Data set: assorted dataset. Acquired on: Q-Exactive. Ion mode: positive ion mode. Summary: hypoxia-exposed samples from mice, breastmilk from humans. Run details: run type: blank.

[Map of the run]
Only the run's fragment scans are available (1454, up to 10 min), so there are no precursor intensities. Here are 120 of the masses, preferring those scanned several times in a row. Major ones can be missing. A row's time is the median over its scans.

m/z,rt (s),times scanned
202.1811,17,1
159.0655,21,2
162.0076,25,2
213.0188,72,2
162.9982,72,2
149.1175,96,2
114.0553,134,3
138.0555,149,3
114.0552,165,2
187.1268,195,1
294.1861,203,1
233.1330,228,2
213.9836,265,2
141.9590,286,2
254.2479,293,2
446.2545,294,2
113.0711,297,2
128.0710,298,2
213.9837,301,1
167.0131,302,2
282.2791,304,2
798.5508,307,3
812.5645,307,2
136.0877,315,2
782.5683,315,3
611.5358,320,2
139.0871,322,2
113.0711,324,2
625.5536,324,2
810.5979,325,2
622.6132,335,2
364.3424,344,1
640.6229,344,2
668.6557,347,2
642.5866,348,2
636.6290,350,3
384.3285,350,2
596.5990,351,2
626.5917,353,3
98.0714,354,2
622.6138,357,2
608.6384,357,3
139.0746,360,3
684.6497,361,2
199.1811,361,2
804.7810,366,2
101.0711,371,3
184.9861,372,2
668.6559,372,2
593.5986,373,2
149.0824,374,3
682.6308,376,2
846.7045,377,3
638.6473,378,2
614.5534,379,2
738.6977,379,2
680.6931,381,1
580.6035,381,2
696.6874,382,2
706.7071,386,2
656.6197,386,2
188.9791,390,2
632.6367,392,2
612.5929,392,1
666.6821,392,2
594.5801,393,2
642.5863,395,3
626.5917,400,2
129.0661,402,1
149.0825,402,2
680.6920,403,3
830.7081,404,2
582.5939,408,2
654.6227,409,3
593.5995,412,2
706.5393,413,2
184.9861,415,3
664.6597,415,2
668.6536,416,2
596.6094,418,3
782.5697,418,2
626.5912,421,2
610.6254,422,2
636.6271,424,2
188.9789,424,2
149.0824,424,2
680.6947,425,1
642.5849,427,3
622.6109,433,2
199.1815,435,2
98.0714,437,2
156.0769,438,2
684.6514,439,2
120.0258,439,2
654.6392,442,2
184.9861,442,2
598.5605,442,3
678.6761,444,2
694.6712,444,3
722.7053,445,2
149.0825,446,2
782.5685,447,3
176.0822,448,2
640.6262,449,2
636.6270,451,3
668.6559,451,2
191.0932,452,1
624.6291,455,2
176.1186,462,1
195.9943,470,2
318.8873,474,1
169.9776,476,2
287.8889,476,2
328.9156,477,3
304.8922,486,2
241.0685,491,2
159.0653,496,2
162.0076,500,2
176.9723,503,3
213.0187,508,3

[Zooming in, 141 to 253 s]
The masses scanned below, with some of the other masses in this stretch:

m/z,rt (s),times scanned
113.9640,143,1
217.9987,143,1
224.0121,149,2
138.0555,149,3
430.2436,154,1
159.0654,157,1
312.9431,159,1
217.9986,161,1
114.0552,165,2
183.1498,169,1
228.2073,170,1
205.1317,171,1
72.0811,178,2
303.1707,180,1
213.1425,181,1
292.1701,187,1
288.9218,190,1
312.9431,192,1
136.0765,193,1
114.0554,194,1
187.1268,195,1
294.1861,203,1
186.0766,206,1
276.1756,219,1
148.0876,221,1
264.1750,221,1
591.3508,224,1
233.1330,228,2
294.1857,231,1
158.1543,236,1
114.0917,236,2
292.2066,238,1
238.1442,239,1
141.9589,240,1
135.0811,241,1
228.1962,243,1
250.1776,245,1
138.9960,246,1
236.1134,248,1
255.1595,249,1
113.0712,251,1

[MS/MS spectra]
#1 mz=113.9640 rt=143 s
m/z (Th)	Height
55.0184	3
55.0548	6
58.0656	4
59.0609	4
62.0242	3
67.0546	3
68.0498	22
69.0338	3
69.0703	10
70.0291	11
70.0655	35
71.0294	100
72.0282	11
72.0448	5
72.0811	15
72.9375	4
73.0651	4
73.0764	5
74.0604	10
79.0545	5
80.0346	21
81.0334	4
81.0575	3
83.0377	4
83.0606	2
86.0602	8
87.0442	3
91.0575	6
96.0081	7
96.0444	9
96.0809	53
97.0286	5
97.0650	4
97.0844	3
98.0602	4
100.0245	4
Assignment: Not annotated.

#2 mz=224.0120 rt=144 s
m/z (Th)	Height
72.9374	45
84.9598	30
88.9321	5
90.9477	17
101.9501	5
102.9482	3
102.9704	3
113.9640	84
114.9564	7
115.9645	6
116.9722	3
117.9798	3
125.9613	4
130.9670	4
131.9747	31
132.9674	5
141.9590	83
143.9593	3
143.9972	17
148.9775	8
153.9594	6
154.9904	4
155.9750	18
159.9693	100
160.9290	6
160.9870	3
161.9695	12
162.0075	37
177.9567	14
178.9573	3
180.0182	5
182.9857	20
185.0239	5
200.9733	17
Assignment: Reads as inorganic or metal-containing ion. Estimated probability 0.80.

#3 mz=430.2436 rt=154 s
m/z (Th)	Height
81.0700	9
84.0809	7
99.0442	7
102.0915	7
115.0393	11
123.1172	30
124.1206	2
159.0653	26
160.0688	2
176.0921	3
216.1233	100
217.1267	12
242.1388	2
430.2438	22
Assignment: [M+H]+ of C21H35NO8, probably COC(=O)CCC(=O)OCCN1C(C)(C)CC(OC(=O)CCC(=O)OC)CC1(C)C. Estimated probability 0.78. Class: Carboxylic acids and derivatives.
Peaks: 430.2438: C21H36NO8+ (precursor); 216.1233: C10H18NO4+; 159.0653: C7H11O4+ (*CCOC(=O)CCC(=O)OC); 123.1172: C9H15+; 115.0393: C5H7O3+ (*C(=O)CCC(=O)OC); 102.0915: C5H12NO+; 99.0442: C5H7O2+; 84.0809: C5H10N+ tetrahydropyridinium (piperidine type); 81.0700: C6H9+
Possible structures for C21H35NO8 [M+H]+ (probability): 0.78 COC(=O)CCC(=O)OCCN1C(C)(C)CC(OC(=O)CCC(=O)OC)CC1(C)C; 0.22 something else

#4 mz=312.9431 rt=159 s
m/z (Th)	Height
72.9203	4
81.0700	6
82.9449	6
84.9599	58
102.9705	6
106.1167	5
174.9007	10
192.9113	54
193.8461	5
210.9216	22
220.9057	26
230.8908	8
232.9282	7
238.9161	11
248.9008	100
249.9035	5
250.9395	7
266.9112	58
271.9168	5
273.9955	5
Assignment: Reads as inorganic or metal-containing ion. Estimated probability 0.80.

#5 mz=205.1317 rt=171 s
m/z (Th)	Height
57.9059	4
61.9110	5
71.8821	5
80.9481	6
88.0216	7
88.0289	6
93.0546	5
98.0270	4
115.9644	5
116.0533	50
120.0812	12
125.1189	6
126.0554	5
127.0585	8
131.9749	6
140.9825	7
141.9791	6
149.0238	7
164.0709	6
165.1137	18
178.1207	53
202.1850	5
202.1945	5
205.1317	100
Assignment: Ion formula C10H18N2NaO+; adduct and structure open. This ion alone may not settle the call.

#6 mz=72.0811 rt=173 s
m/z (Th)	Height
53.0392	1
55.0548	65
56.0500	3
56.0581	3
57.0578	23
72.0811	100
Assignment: Likely formula C4H9N ([M+H]+, ion C4H10N+). Estimated probability 0.87.
Peaks: 72.0811: C4H10N+ (precursor); 56.0500: C3H6N+ (loss of CH4); 55.0548: C4H7+ (loss of NH3)

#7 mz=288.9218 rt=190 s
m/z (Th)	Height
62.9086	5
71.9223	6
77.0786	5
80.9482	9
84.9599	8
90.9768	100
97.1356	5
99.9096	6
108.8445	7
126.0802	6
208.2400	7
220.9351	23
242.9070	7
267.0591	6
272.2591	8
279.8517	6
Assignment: Reads as inorganic or metal-containing ion. This scan alone may not settle the call. Estimated probability 0.78.

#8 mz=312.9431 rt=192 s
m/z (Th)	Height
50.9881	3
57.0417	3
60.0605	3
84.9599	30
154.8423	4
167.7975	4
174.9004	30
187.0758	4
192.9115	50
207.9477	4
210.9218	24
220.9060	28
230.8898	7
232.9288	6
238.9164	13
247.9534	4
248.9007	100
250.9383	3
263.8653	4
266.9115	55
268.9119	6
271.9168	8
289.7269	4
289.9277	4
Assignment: Reads as inorganic or metal-containing ion. Estimated probability 0.80.

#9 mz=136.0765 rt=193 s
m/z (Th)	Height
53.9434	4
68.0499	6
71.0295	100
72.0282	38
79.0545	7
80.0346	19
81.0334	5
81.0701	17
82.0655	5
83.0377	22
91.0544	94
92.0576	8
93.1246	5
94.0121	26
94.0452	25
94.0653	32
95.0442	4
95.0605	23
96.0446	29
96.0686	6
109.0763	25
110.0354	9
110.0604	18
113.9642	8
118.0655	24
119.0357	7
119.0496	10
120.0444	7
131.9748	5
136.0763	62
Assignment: Ion formula C8H10NO+; adduct and structure open.

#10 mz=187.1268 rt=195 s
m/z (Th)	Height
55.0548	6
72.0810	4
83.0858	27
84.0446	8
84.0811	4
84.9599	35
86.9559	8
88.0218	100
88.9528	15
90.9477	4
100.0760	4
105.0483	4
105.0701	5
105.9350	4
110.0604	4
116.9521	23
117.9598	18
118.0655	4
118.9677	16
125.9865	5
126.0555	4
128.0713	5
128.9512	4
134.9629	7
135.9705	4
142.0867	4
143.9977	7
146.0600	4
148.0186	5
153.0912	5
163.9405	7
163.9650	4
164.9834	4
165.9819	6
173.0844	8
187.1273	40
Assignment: Tentative composition C9H19N2S+. This spectrum alone may not be enough to confirm it. Estimated probability 0.67.
Peaks: 187.1273: C9H19N2S+ (precursor); 88.0218: C3H6NS+ (loss of C6H13N); 83.0858: C6H11+; 72.0810: C4H10N+; 55.0548: C4H7+
Possible structures for C9H18N2S [M+H]+ (probability): 0.41 3-cyclohexyl-1,1-dimethylthiourea, CN(C)C(=S)NC1CCCCC1; 0.59 something else

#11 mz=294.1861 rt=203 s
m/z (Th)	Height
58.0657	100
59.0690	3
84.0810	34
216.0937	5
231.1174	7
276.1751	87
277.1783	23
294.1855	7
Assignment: Tentatively E-10-Hydroxyamitriptyline, CN(C)CCC=C1c2ccccc2CC(O)c2ccccc21 (C20H23NO, [M+H]+). Estimated probability 0.70. Class: Dibenzocycloheptenes.
Peaks: 294.1855: C20H24NO+ (precursor); 276.1751: C20H22N+ (loss of H2O); 231.1174: C18H15+; 84.0810: C5H10N+; 58.0657: C3H8N+
Possible structures for C20H23NO [M+H]+ (probability): 0.70 E-10-Hydroxyamitriptyline, CN(C)CCC=C1c2ccccc2CC(O)c2ccccc21; 0.07 CN(C)CCCC1(O)c2ccccc2C=Cc2ccccc21; 0.23 something else

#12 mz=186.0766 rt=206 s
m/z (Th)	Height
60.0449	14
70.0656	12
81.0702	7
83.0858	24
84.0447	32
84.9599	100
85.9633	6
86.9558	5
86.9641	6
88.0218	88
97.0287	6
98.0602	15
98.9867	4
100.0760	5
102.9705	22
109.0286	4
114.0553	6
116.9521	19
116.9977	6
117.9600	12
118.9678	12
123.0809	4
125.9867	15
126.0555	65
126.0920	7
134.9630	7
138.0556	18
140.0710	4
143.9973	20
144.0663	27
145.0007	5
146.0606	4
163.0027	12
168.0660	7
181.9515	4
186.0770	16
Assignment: Ion formula C8H12NO4+; adduct and structure open. This ion alone may not settle the call. Some main peaks are unassigned, so the spectrum may be mixed.

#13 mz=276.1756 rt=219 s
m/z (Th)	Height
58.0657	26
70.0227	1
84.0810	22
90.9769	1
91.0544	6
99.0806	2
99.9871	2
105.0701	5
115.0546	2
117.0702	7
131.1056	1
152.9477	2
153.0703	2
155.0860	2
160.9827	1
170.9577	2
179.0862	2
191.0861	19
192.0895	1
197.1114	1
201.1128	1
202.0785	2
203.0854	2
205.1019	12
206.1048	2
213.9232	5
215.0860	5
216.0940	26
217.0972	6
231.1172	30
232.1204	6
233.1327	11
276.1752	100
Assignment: [M+H]+ of C20H21N, probably cyclobenzaprine, CN(C)CCC=C1c2ccccc2C=Cc2ccccc21. Estimated probability 0.73. Class: Dibenzocycloheptenes.
Peaks: 276.1752: C20H22N+ (precursor); 233.1327: C18H17+ (loss of C2H5N); 231.1172: C18H15+ (loss of C2H7N); 216.0940: C17H12+•; 205.1019: C16H13+ (*C=C1c2ccccc2C=Cc2ccccc21); 203.0854: C16H11+ (*C=C1c2ccccc2C=Cc2ccccc21); 191.0861: C15H11+ (loss of C5H11N); 179.0862: C14H11+ (loss of C6H11N); 155.0860: C12H11+; 153.0703: C12H9+; 117.0702: C9H9+; 115.0546: C9H7+; 105.0701: C8H9+; 91.0544: C7H7+ benzyl/tropylium; 84.0810: C5H10N+; 58.0657: C3H8N+ dimethyliminium
Possible structures for C20H21N [M+H]+ (probability): 0.73 cyclobenzaprine, CN(C)CCC=C1c2ccccc2C=Cc2ccccc21; 0.27 something else

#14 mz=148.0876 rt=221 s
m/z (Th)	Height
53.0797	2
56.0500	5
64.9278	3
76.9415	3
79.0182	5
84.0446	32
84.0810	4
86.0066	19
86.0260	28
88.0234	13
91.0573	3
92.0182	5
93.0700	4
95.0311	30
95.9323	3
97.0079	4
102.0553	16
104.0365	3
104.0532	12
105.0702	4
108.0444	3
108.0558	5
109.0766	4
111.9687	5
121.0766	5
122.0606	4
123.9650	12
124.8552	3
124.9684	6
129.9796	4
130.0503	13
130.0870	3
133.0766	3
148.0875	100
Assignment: Tentative composition C8H10N3+. This spectrum alone may not be enough to confirm it. Some main peaks are unassigned, so the spectrum may be mixed.

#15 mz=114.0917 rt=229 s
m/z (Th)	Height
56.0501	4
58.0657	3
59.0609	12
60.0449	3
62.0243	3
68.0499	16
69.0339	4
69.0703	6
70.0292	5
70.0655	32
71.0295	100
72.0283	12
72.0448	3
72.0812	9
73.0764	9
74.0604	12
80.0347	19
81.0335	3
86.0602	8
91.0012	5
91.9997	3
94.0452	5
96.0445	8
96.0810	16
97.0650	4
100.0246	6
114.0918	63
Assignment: Likely formula C6H11NO ([M+H]+, ion C6H12NO+).

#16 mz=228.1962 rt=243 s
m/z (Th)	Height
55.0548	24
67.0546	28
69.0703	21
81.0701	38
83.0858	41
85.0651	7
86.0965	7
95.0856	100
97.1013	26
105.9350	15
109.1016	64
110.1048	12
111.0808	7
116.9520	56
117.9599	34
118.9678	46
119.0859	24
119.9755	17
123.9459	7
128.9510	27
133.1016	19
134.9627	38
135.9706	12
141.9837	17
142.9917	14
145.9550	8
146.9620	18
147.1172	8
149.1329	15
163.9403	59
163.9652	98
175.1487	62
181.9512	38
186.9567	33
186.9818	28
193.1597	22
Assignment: Ion formula C13H26NO2+; adduct and structure open. Some main peaks are unassigned, so the spectrum may be mixed.

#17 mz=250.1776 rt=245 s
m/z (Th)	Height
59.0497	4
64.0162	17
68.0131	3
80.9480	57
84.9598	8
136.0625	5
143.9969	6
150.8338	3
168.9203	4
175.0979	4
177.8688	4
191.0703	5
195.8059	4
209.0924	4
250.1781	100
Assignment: Ion formula C13H25NNaO2+; adduct and structure open. This ion alone may not settle the call.

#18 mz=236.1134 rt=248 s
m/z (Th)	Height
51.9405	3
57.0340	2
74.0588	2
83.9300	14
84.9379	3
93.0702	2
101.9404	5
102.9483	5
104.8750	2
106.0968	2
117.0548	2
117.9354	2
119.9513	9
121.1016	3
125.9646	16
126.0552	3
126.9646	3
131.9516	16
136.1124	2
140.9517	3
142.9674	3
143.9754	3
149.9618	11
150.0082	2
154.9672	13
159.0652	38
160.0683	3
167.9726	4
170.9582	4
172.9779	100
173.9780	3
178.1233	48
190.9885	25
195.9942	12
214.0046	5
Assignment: Ion formula C9H18NO6+; adduct and structure open. Some main peaks are unassigned, so the spectrum may be mixed.

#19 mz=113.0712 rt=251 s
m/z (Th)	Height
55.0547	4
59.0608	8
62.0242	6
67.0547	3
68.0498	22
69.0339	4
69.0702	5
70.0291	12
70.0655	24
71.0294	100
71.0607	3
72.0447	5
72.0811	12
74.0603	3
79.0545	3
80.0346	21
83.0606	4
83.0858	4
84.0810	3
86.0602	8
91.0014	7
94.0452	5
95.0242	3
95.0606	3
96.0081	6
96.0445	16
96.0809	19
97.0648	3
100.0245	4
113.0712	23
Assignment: Tentative composition C5H9N2O+. Some main peaks are unassigned, so the spectrum may be mixed.

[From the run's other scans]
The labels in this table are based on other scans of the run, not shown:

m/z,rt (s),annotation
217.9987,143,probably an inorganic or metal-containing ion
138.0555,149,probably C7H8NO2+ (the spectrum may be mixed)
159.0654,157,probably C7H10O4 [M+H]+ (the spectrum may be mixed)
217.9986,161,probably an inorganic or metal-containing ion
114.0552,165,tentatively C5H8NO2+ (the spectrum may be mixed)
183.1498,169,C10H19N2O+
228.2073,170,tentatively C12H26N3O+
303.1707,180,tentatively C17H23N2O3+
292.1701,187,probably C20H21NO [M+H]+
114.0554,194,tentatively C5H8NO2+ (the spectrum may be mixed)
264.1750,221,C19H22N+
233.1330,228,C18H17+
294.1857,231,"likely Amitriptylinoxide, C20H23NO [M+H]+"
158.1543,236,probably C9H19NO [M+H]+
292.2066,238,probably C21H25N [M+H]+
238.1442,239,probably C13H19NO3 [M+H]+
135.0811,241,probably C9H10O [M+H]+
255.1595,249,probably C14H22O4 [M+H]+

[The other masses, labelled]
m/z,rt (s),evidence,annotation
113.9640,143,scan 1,unlabelled
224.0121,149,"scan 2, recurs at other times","probably an inorganic or metal-containing ion (perhaps background, or a peak's tail)"
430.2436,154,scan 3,"likely COC(=O)CCC(=O)OCCN1C(C)(C)CC(OC(=O)CCC(=O)OC)CC1(C)C, C21H35NO8 [M+H]+, usually a lab contaminant"
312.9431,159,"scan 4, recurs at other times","probably an inorganic or metal-containing ion (perhaps background, or a peak's tail)"
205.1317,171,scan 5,probably C10H18N2NaO+
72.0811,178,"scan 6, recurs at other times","probably C4H9N [M+H]+ (perhaps background, or a peak's tail)"
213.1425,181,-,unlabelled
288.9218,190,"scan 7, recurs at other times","probably an inorganic or metal-containing ion (perhaps background, or a peak's tail)"
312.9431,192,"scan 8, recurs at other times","probably an inorganic or metal-containing ion (perhaps background, or a peak's tail)"
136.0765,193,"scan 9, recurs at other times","probably C8H10NO+ (perhaps background, or a peak's tail)"
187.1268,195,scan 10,tentatively C9H19N2S+
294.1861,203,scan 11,"tentatively E-10-Hydroxyamitriptyline, C20H23NO [M+H]+"
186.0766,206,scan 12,probably C8H12NO4+ (the spectrum may be mixed)
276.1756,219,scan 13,"likely cyclobenzaprine, C20H21N [M+H]+"
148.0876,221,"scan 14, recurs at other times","tentatively C8H10N3+ (the spectrum may be mixed) (perhaps background, or a peak's tail)"
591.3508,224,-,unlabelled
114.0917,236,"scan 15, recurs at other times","probably C6H11NO [M+H]+ (perhaps background, or a peak's tail)"
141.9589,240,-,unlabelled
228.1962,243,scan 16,probably C13H26NO2+ (the spectrum may be mixed)
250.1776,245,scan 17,probably C13H25NNaO2+
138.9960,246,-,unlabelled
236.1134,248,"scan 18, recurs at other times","probably C9H18NO6+ (the spectrum may be mixed) (perhaps background, or a peak's tail)"
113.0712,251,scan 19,tentatively C5H9N2O+ (the spectrum may be mixed)